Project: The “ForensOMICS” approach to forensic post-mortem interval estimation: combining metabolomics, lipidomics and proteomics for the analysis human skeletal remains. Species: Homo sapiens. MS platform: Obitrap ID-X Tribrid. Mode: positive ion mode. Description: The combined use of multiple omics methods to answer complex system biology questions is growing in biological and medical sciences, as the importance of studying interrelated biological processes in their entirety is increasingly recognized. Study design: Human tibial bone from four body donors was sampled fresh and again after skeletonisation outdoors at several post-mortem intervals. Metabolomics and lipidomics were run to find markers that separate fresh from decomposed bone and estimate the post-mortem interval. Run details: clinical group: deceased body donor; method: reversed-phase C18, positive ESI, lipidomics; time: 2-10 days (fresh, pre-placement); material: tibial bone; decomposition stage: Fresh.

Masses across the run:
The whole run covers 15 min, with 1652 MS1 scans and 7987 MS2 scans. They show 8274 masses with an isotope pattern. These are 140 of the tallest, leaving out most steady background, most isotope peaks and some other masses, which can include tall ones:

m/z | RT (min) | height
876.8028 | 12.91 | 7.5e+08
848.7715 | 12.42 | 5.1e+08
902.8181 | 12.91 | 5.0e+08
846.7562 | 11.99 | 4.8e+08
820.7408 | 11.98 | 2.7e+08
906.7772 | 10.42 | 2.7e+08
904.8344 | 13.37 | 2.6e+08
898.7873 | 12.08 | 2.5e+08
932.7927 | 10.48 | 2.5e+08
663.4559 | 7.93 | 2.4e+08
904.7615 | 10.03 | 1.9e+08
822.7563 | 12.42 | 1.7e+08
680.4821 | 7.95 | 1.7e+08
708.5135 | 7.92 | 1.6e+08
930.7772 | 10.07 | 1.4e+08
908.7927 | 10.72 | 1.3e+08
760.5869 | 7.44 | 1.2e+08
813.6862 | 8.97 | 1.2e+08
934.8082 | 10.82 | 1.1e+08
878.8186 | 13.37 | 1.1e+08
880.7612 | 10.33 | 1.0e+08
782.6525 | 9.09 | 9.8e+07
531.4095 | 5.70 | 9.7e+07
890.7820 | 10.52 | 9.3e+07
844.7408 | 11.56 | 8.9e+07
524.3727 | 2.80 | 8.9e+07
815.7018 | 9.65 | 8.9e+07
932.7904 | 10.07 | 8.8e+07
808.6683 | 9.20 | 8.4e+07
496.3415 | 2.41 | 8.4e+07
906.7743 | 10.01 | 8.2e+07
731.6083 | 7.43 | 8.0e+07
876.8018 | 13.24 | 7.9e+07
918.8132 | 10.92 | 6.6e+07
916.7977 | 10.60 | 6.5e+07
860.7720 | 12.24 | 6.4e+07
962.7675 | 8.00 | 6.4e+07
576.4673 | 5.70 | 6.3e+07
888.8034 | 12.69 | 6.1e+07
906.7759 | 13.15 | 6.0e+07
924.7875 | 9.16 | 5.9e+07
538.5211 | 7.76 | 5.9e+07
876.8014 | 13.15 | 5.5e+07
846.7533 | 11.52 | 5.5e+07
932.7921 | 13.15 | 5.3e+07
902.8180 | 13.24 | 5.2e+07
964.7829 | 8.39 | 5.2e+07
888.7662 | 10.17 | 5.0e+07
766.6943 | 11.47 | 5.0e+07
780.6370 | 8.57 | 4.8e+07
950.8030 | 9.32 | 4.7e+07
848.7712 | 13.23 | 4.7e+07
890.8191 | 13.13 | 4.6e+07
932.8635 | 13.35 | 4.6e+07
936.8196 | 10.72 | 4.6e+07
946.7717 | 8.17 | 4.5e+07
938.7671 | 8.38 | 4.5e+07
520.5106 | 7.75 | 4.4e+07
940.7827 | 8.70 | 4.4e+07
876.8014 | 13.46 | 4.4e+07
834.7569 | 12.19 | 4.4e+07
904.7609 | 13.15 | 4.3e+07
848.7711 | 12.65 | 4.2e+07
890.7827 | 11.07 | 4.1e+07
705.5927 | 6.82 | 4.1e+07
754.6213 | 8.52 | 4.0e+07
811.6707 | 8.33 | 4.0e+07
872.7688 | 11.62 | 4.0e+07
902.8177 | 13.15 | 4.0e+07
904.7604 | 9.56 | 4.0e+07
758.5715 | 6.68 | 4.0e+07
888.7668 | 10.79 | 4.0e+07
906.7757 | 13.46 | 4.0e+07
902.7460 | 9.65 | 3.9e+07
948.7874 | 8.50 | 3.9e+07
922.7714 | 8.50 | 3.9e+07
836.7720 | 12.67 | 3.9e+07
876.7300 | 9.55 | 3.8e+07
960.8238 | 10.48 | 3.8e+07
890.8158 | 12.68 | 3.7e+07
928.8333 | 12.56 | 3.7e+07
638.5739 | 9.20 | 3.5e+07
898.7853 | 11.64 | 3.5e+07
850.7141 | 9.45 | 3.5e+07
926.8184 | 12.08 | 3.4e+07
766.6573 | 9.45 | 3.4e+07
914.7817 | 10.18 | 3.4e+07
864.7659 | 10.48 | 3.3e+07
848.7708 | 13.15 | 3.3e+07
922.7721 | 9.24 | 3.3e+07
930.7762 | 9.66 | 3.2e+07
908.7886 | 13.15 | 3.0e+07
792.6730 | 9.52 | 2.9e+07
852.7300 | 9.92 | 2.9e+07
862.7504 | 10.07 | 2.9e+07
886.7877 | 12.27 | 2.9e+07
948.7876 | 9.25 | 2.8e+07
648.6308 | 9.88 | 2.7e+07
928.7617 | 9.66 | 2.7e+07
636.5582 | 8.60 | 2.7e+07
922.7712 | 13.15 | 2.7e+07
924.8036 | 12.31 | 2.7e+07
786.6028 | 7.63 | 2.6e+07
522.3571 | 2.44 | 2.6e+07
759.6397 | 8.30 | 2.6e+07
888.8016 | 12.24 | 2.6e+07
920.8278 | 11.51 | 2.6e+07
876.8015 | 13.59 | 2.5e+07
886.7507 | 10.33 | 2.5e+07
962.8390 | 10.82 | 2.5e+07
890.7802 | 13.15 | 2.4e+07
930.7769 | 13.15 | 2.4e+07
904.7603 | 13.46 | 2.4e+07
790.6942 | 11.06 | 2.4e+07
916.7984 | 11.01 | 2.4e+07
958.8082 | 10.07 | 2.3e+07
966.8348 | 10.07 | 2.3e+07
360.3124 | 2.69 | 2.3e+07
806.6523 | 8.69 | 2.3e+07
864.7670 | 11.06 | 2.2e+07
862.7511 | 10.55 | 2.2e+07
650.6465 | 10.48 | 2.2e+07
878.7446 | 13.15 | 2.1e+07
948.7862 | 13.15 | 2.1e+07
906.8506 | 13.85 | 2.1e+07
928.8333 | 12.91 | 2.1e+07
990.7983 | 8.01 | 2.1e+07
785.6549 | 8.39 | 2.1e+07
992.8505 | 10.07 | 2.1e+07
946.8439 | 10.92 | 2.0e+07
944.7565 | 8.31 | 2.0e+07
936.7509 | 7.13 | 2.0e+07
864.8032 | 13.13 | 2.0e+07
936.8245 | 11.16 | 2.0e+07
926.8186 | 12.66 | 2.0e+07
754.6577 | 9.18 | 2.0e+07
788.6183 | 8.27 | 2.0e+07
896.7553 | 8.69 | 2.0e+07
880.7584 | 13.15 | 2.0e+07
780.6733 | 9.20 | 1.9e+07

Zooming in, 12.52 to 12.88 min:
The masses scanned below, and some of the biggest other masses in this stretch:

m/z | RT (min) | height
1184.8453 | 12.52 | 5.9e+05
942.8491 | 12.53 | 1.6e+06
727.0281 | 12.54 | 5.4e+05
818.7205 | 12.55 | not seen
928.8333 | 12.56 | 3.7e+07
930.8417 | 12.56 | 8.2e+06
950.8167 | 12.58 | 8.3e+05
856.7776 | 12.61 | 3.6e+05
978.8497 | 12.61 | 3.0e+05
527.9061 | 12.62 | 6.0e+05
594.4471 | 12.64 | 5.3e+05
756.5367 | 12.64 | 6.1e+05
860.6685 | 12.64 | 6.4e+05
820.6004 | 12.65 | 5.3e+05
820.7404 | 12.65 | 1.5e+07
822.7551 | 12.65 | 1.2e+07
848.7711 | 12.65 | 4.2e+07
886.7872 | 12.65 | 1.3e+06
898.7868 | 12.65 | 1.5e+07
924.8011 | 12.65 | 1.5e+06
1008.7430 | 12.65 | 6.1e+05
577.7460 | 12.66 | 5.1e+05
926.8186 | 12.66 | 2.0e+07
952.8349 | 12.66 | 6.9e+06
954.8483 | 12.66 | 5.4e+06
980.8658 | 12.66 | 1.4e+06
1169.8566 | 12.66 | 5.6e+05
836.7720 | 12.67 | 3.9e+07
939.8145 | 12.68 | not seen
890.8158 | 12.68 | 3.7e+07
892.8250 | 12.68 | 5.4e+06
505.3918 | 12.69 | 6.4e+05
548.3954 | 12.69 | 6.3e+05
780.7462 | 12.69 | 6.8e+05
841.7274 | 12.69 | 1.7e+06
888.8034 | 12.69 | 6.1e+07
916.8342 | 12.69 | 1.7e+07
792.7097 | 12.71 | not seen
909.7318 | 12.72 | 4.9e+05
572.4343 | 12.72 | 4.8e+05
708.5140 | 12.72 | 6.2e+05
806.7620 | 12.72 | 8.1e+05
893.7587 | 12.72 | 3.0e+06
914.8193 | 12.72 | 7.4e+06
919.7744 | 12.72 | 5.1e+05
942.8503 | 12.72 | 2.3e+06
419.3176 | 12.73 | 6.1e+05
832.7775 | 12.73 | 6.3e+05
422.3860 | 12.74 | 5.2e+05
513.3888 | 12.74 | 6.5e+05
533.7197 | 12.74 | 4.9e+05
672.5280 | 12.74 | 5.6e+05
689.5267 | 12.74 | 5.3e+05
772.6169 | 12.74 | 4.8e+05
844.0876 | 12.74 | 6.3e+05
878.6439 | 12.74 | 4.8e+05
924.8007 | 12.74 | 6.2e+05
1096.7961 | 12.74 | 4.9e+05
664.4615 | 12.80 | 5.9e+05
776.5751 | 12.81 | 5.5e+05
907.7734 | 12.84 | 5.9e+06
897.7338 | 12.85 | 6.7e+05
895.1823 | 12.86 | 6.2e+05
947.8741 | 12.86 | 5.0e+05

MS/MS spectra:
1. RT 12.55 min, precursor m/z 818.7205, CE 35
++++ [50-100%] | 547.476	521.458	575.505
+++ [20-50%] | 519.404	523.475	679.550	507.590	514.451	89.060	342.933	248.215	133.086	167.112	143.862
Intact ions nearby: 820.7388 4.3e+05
Tentative composition C49H97NNaO6+. This ion alone may not settle the call.

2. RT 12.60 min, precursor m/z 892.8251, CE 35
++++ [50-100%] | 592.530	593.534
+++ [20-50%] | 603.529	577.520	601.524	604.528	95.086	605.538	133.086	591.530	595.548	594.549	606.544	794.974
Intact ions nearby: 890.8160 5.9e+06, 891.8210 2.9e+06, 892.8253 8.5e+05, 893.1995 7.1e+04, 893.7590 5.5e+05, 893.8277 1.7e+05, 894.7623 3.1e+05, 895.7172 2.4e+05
Composition C56H108NO6+; not identified further. The selected precursor is its M+2 isotope peak.

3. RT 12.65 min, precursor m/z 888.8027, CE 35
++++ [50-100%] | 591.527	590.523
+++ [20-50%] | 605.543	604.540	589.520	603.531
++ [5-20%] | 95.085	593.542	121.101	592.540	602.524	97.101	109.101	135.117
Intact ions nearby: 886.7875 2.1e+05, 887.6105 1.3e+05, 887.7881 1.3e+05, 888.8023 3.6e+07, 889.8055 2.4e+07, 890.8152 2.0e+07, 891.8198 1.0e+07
Lipid: TG 53:3 (C56H102O6, [M+NH4]+). Sum composition; the individual chains are not resolved.
Assigned peaks: m/z 589.520 C38H69O4+; m/z 109.101 C8H13+; m/z 97.101 C7H13+; m/z 95.085 C7H11+

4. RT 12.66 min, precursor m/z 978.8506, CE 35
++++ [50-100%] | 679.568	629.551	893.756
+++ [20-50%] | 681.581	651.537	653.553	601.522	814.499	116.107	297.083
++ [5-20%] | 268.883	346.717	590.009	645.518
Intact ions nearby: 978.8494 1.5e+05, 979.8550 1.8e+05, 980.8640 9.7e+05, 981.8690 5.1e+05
Composition C63H112NO6+; not identified further. Likely class: Glycerolipids.
Assigned peaks: m/z 893.756 C58H101O6+ (loss of C5H11N); m/z 681.581 C45H77O4+; m/z 679.568 C45H75O4+; m/z 653.553 C43H73O4+; m/z 651.537 C43H71O4+; m/z 629.551 C41H73O4+

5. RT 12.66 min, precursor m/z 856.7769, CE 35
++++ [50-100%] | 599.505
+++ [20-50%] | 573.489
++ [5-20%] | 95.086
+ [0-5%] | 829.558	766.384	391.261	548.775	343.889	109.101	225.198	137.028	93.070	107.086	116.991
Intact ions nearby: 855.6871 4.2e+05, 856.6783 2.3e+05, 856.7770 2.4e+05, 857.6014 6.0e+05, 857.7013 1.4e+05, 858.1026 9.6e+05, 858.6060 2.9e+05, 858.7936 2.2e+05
Likely formula C55H98O5 ([M+NH4]+, ion C55H102NO5+). Likely class: Glycerolipids.
Assigned peaks: m/z 599.505 C39H67O4+; m/z 573.489 C37H65O4+; m/z 95.086 C7H11+

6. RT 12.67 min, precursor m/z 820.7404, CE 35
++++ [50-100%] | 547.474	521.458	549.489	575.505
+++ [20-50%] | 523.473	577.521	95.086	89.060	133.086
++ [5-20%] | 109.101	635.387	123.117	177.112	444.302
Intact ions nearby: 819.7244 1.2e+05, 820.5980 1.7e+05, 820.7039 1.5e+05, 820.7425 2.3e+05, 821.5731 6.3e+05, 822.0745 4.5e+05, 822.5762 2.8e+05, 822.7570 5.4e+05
Likely formula C51H94O6 ([M+NH4]+, ion C51H98NO6+). Likely class: Glycerolipids.
Assigned peaks: m/z 577.521 C37H69O4+; m/z 575.505 C37H67O4+; m/z 549.489 C35H65O4+; m/z 547.474 C35H63O4+; m/z 523.473 C33H63O4+; m/z 521.458 C33H61O4+; m/z 123.117 C9H15+; m/z 109.101 C8H13+; m/z 95.086 C7H11+

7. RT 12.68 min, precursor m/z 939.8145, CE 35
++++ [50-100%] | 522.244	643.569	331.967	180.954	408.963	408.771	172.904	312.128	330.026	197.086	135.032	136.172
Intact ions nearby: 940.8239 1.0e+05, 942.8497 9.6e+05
Composition C59H107N2O6+; not identified further. This ion alone may not settle the call. Some main peaks are unassigned, so the spectrum may be mixed.

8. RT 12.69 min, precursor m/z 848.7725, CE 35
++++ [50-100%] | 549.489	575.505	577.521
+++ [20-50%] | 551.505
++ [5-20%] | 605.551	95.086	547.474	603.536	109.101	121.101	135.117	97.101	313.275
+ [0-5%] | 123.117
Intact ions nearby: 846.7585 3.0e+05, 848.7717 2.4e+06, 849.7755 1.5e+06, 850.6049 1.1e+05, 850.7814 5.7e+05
triacylglycerol; TG 50:2; C53H98O6; [M+NH4]+.
Assigned peaks: m/z 605.551 C39H73O4+; m/z 603.536 C39H71O4+; m/z 577.521 C37H69O4+; m/z 575.505 C37H67O4+; m/z 551.505 C35H67O4+; m/z 549.489 C35H65O4+; m/z 547.474 C35H63O4+; m/z 313.275 C19H37O3+; m/z 123.117 C9H15+; m/z 109.101 C8H13+; m/z 97.101 C7H13+; m/z 95.086 C7H11+

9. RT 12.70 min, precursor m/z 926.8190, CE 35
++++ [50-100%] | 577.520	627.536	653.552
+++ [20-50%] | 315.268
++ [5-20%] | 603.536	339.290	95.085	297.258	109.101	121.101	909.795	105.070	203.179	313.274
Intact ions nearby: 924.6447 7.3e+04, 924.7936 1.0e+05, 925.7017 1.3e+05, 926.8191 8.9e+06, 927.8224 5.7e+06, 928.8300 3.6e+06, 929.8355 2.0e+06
Level 3: TG 56:5 | C59H104O6 | [M+NH4]+.
Assigned peaks: m/z 909.795 C59H105O6+ (loss of NH3); m/z 653.552 C43H73O4+; m/z 627.536 C41H71O4+; m/z 603.536 C39H71O4+; m/z 577.520 C37H69O4+; m/z 339.290 C21H39O3+; m/z 315.268 C22H35O+; m/z 313.274 C19H37O3+; m/z 297.258 C22H33+; m/z 203.179 C15H23+; m/z 109.101 C8H13+; m/z 105.070 C8H9+; m/z 95.085 C7H11+

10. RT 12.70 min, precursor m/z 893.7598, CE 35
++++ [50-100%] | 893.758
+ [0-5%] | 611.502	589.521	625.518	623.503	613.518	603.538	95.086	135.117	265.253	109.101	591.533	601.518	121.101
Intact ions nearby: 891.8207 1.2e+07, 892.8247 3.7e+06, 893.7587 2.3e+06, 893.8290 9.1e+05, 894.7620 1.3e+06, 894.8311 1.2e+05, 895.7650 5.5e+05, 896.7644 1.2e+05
Comes out with scan 3, and the two masses fit one molecule, C56H102O6, as [M+NH4]+ there and [M+Na]+ here. That would make the ion C56H102NaO6+.
Assigned peaks: m/z 893.758 C56H102NaO6+ (precursor); m/z 623.503 C39H68NaO4+; m/z 603.538 C39H71O4+; m/z 589.521 C38H69O4+; m/z 265.253 C18H33O+; m/z 109.101 C8H13+; m/z 95.086 C7H11+

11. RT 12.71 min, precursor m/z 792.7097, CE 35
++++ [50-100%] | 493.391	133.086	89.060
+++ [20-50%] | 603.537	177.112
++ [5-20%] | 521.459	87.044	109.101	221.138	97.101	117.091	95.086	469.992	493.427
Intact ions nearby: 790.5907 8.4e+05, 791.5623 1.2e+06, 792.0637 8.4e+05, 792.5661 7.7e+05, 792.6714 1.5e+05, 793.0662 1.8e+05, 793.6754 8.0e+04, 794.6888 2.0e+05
[M+NH4]+ of TG 46:2, C49H90O6 (rule-based lipid annotation).
Assigned peaks: m/z 603.537 C39H71O4+; m/z 521.459 C33H61O4+; m/z 493.427 C31H57O4+; m/z 493.391 C30H53O5+; m/z 117.091 C6H13O2+; m/z 109.101 C8H13+; m/z 97.101 C7H13+; m/z 95.086 C7H11+; m/z 87.044 C4H7O2+

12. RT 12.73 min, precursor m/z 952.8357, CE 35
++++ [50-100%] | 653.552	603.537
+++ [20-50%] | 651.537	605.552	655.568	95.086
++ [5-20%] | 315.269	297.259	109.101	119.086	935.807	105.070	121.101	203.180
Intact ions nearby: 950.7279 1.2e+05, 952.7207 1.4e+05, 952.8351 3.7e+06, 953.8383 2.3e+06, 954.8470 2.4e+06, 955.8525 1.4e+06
Level 3: TG 58:6 | C61H106O6 | [M+NH4]+. Sum composition; the individual chains are not resolved.
Assigned peaks: m/z 935.807 C61H107O6+ (loss of NH3); m/z 655.568 C43H75O4+; m/z 653.552 C43H73O4+; m/z 651.537 C43H71O4+; m/z 605.552 C39H73O4+; m/z 603.537 C39H71O4+; m/z 315.269 C22H35O+; m/z 297.259 C22H33+; m/z 203.180 C15H23+; m/z 119.086 C9H11+; m/z 109.101 C8H13+; m/z 105.070 C8H9+; m/z 95.086 C7H11+

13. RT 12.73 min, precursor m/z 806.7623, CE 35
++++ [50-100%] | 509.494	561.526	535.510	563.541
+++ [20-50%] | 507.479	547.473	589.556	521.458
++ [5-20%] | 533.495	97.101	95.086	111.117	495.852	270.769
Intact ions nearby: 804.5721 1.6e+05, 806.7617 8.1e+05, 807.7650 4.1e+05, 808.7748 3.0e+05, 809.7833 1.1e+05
Tentative composition C51H100NO5+.
Assigned peaks: m/z 589.556 C39H73O3+; m/z 563.541 C37H71O3+; m/z 561.526 C37H69O3+; m/z 535.510 C35H67O3+; m/z 533.495 C35H65O3+; m/z 521.458 C33H61O4+; m/z 509.494 C33H65O3+; m/z 507.479 C33H63O3+; m/z 111.117 C8H15+; m/z 97.101 C7H13+; m/z 95.086 C7H11+

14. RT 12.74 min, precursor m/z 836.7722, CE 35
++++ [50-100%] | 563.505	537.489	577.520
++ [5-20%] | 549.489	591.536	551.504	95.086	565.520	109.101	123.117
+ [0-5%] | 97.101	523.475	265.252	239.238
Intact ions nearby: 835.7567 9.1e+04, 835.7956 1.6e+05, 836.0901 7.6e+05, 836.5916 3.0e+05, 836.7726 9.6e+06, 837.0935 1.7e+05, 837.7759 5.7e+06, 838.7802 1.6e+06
[M+NH4]+ of TG 49:1, C52H98O6 (rule-based lipid annotation).
Assigned peaks: m/z 591.536 C38H71O4+; m/z 577.520 C37H69O4+; m/z 565.520 C36H69O4+; m/z 563.505 C36H67O4+; m/z 551.504 C35H67O4+; m/z 549.489 C35H65O4+; m/z 537.489 C34H65O4+; m/z 123.117 C9H15+; m/z 109.101 C8H13+; m/z 97.101 C7H13+; m/z 95.086 C7H11+

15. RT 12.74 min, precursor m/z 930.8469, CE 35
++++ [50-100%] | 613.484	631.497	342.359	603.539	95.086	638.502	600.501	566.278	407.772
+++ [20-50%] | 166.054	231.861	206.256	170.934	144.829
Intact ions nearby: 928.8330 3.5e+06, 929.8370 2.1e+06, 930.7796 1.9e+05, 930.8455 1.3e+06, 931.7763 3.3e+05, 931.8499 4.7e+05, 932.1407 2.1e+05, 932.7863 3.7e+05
Composition C59H112NO6+; not identified further. A better scan would help confirm this. Some main peaks are unassigned, so the spectrum may be mixed.

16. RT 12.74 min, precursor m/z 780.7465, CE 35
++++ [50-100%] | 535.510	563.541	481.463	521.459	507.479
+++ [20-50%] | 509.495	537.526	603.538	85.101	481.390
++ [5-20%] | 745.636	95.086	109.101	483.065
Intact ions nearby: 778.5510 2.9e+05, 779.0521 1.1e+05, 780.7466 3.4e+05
Likely formula C49H94O5 ([M+NH4]+, ion C49H98NO5+). Likely class: Glycerolipids.
Assigned peaks: m/z 563.541 C37H71O3+; m/z 537.526 C35H69O3+; m/z 535.510 C35H67O3+; m/z 509.495 C33H65O3+; m/z 507.479 C33H63O3+; m/z 481.463 C31H61O3+; m/z 109.101 C8H13+; m/z 95.086 C7H11+; m/z 85.101 C6H13+

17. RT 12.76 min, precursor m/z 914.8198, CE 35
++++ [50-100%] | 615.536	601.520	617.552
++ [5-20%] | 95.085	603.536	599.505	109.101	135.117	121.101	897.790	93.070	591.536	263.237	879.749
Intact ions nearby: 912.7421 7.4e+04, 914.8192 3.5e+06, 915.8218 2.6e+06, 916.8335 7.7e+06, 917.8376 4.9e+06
[M+NH4]+ of TG 55:4, C58H104O6 (rule-based lipid annotation). Sum composition; the individual chains are not resolved.
Assigned peaks: m/z 897.790 C58H105O6+ (loss of NH3); m/z 617.552 C40H73O4+; m/z 615.536 C40H71O4+; m/z 603.536 C39H71O4+; m/z 601.520 C39H69O4+; m/z 599.505 C39H67O4+; m/z 591.536 C38H71O4+; m/z 263.237 C18H31O+; m/z 109.101 C8H13+; m/z 95.085 C7H11+; m/z 93.070 C7H9+

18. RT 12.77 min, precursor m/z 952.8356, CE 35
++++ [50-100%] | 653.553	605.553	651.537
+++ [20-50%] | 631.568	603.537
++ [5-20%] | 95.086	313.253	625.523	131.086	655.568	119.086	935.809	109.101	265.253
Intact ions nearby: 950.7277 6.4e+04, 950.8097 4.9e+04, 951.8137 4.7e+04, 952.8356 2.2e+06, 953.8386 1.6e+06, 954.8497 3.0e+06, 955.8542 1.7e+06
Level 3: TG 58:6 | C61H106O6 | [M+NH4]+.
Assigned peaks: m/z 935.809 C61H107O6+ (loss of NH3); m/z 655.568 C43H75O4+; m/z 653.553 C43H73O4+; m/z 651.537 C43H71O4+; m/z 631.568 C41H75O4+; m/z 605.553 C39H73O4+; m/z 603.537 C39H71O4+; m/z 313.253 C22H33O+; m/z 265.253 C18H33O+; m/z 131.086 C10H11+; m/z 119.086 C9H11+; m/z 109.101 C8H13+; m/z 95.086 C7H11+

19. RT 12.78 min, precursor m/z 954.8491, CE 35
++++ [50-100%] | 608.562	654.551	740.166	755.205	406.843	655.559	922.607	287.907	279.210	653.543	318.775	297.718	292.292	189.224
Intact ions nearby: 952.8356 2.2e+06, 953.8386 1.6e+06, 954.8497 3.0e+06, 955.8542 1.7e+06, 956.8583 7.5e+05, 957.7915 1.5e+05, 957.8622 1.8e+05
Composition C61H112NO6+; not identified further. Some main peaks are unassigned, so the spectrum may be mixed.

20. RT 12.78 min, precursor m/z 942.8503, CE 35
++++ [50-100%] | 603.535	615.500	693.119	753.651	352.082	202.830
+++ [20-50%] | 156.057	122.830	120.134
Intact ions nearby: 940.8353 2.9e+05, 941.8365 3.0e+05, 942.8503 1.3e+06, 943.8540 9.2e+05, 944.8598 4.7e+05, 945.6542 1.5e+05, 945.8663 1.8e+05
Likely formula C60H108O6 ([M+NH4]+, ion C60H112NO6+).

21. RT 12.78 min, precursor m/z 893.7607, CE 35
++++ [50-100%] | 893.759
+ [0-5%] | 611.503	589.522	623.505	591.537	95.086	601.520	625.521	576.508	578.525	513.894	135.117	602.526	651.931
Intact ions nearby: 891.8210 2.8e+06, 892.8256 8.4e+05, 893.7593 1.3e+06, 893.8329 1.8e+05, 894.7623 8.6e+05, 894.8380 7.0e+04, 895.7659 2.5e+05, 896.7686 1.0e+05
Elutes with scan 3, and together they fit one molecule, C56H102O6, as [M+NH4]+ there and [M+Na]+ here. So this ion is probably C56H102NaO6+.
Assigned peaks: m/z 893.759 C56H102NaO6+ (precursor); m/z 625.521 C41H69O4+; m/z 601.520 C39H69O4+; m/z 591.537 C38H71O4+; m/z 589.522 C38H69O4+; m/z 95.086 C7H11+

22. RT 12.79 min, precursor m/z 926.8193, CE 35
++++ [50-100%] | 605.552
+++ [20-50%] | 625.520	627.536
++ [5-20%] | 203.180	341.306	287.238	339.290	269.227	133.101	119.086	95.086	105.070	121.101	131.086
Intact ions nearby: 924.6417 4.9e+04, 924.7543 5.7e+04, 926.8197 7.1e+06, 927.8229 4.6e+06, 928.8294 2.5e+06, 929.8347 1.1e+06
Level 3: TG 56:5 | C59H104O6 | [M+NH4]+.
Assigned peaks: m/z 627.536 C41H71O4+; m/z 625.520 C41H69O4+; m/z 605.552 C39H73O4+; m/z 341.306 C21H41O3+; m/z 339.290 C21H39O3+; m/z 287.238 C20H31O+; m/z 269.227 C20H29+; m/z 203.180 C15H23+; m/z 133.101 C10H13+; m/z 131.086 C10H11+; m/z 119.086 C9H11+; m/z 105.070 C8H9+; m/z 95.086 C7H11+

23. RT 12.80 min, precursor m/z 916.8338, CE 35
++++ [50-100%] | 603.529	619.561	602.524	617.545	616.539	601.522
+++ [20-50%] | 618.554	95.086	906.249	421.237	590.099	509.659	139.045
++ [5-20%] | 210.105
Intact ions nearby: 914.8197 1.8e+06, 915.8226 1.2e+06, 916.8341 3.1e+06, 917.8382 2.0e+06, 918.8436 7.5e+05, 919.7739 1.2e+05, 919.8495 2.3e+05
Composition C58H110NO6+; not identified further.

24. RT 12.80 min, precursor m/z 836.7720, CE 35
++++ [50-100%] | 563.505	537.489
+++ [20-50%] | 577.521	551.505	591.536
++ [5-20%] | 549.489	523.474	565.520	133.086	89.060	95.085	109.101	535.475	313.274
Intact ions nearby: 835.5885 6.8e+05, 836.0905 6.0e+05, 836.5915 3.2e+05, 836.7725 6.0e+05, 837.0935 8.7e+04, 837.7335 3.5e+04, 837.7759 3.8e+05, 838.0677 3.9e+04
Lipid: TG 49:1 (C52H98O6, [M+NH4]+).
Assigned peaks: m/z 591.536 C38H71O4+; m/z 577.521 C37H69O4+; m/z 565.520 C36H69O4+; m/z 563.505 C36H67O4+; m/z 551.505 C35H67O4+; m/z 549.489 C35H65O4+; m/z 537.489 C34H65O4+; m/z 523.474 C33H63O4+; m/z 313.274 C19H37O3+; m/z 109.101 C8H13+; m/z 95.085 C7H11+

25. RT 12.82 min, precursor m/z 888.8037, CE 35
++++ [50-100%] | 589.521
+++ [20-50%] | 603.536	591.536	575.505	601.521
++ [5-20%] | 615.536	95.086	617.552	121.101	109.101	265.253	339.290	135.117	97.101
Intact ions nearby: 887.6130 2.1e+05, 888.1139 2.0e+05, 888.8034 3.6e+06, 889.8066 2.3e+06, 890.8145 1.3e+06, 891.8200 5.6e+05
triacylglycerol; TG 53:3; C56H102O6; [M+NH4]+.
Assigned peaks: m/z 617.552 C40H73O4+; m/z 615.536 C40H71O4+; m/z 603.536 C39H71O4+; m/z 601.521 C39H69O4+; m/z 591.536 C38H71O4+; m/z 589.521 C38H69O4+; m/z 575.505 C37H67O4+; m/z 339.290 C21H39O3+; m/z 265.253 C18H33O+; m/z 109.101 C8H13+; m/z 97.101 C7H13+; m/z 95.086 C7H11+

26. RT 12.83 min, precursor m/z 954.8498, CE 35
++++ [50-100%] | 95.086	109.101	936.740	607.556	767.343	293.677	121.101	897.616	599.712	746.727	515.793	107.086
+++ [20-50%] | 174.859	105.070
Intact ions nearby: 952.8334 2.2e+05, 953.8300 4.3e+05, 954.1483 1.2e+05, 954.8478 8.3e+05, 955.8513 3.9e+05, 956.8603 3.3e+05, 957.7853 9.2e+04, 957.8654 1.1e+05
Tentative composition C61H112NO6+.

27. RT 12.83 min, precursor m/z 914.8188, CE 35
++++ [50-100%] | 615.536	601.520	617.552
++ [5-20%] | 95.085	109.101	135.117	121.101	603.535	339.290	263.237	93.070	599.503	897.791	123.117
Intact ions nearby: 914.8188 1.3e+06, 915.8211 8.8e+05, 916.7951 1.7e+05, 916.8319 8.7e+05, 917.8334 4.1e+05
Level 3: TG 55:4 | C58H104O6 | [M+NH4]+. Sum composition; the individual chains are not resolved.
Assigned peaks: m/z 897.791 C58H105O6+ (loss of NH3); m/z 617.552 C40H73O4+; m/z 615.536 C40H71O4+; m/z 603.535 C39H71O4+; m/z 601.520 C39H69O4+; m/z 599.503 C39H67O4+; m/z 339.290 C21H39O3+; m/z 263.237 C18H31O+; m/z 123.117 C9H15+; m/z 109.101 C8H13+; m/z 95.085 C7H11+; m/z 93.070 C7H9+

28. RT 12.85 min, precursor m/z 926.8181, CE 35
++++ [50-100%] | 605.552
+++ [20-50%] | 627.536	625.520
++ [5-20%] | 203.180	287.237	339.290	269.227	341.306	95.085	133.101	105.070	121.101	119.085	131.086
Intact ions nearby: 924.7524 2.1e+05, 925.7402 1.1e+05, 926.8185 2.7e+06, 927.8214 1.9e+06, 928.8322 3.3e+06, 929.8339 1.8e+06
Likely formula C59H104O6 ([M+NH4]+, ion C59H108NO6+). Likely class: Glycerolipids.
Assigned peaks: m/z 627.536 C41H71O4+; m/z 625.520 C41H69O4+; m/z 605.552 C39H73O4+; m/z 341.306 C21H41O3+; m/z 339.290 C21H39O3+; m/z 287.237 C20H31O+; m/z 269.227 C20H29+; m/z 203.180 C15H23+; m/z 133.101 C10H13+; m/z 131.086 C10H11+; m/z 119.085 C9H11+; m/z 105.070 C8H9+; m/z 95.085 C7H11+

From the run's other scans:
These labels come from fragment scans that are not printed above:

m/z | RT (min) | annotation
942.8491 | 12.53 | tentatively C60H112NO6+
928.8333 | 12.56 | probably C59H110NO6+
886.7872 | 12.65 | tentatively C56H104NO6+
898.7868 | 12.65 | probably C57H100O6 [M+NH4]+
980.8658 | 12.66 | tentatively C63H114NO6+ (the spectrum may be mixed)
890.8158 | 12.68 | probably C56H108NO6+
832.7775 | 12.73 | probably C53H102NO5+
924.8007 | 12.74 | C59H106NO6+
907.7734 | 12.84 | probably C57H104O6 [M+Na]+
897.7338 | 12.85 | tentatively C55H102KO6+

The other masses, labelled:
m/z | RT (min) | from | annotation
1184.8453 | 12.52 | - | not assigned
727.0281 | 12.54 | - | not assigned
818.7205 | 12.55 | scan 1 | tentatively C49H97NNaO6+ (not in the survey scan, so doubtful)
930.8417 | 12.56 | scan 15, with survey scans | probably an isotope peak of 928.8333, and not the ion that its scan alone suggests
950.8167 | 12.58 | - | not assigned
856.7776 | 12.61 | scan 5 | probably C55H98O5 [M+NH4]+
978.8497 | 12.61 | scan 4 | C63H112NO6+
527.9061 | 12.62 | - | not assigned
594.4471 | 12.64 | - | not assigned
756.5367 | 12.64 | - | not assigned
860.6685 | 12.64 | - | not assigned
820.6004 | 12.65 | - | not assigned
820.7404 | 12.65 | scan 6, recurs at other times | probably C51H94O6 [M+NH4]+ (perhaps background, or a peak's tail)
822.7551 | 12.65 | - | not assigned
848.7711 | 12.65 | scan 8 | TG 50:2, C53H98O6 [M+NH4]+
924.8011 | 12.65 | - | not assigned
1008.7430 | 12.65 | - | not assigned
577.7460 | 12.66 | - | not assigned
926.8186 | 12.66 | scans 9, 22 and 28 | TG 56:5, C59H104O6 [M+NH4]+
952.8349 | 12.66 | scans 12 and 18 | TG 58:6, C61H106O6 [M+NH4]+
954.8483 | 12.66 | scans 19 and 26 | probably C61H112NO6+ (the spectrum may be mixed)
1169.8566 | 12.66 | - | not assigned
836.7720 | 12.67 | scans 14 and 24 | TG 49:1, C52H98O6 [M+NH4]+
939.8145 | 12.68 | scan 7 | probably C59H107N2O6+ (the spectrum may be mixed) (not in the survey scan, so doubtful)
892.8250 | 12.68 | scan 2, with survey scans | probably an isotope peak of 890.8158
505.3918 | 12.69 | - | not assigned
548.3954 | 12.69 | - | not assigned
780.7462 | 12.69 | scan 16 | probably C49H94O5 [M+NH4]+
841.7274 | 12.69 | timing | probably [M+Na]+ of the molecule that gives 836.7720 (TG 49:1)
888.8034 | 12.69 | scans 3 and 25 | TG 53:3, C56H102O6 [M+NH4]+
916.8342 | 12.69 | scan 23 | probably C58H110NO6+
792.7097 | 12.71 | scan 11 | TG 46:2, C49H90O6 [M+NH4]+ (not in the survey scan, so doubtful)
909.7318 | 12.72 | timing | probably [M+K]+ of the molecule that gives 888.8034 (TG 53:3)
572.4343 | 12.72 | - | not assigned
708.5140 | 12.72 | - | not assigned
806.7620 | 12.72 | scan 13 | tentatively C51H100NO5+
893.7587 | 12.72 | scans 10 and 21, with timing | probably [M+Na]+ of the molecule that gives 888.8034 (TG 53:3)
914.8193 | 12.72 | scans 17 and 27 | TG 55:4, C58H104O6 [M+NH4]+
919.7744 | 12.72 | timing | probably [M+Na]+ of the molecule that gives 914.8193 (TG 55:4)
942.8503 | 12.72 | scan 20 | probably C60H108O6 [M+NH4]+
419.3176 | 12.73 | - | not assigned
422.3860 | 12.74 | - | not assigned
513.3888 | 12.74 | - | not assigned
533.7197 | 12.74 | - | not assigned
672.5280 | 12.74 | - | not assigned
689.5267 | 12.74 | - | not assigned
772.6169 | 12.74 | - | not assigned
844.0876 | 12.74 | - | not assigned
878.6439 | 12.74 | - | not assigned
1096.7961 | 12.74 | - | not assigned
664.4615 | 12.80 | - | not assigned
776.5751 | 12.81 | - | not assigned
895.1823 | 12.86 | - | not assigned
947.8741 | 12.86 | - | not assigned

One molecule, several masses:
- At 12.67 min, 2 masses probably come from one molecule, TG 49:1 (C52H98O6): 836.7720 [M+NH4]+ and 841.7274 [M+Na]+.
- At 12.69 min, 3 masses probably come from one molecule, TG 53:3 (C56H102O6): 888.8034 [M+NH4]+, 893.7587 [M+Na]+ and 909.7318 [M+K]+.
- At 12.72 min, 2 masses probably come from one molecule, TG 55:4 (C58H104O6): 914.8193 [M+NH4]+ and 919.7744 [M+Na]+.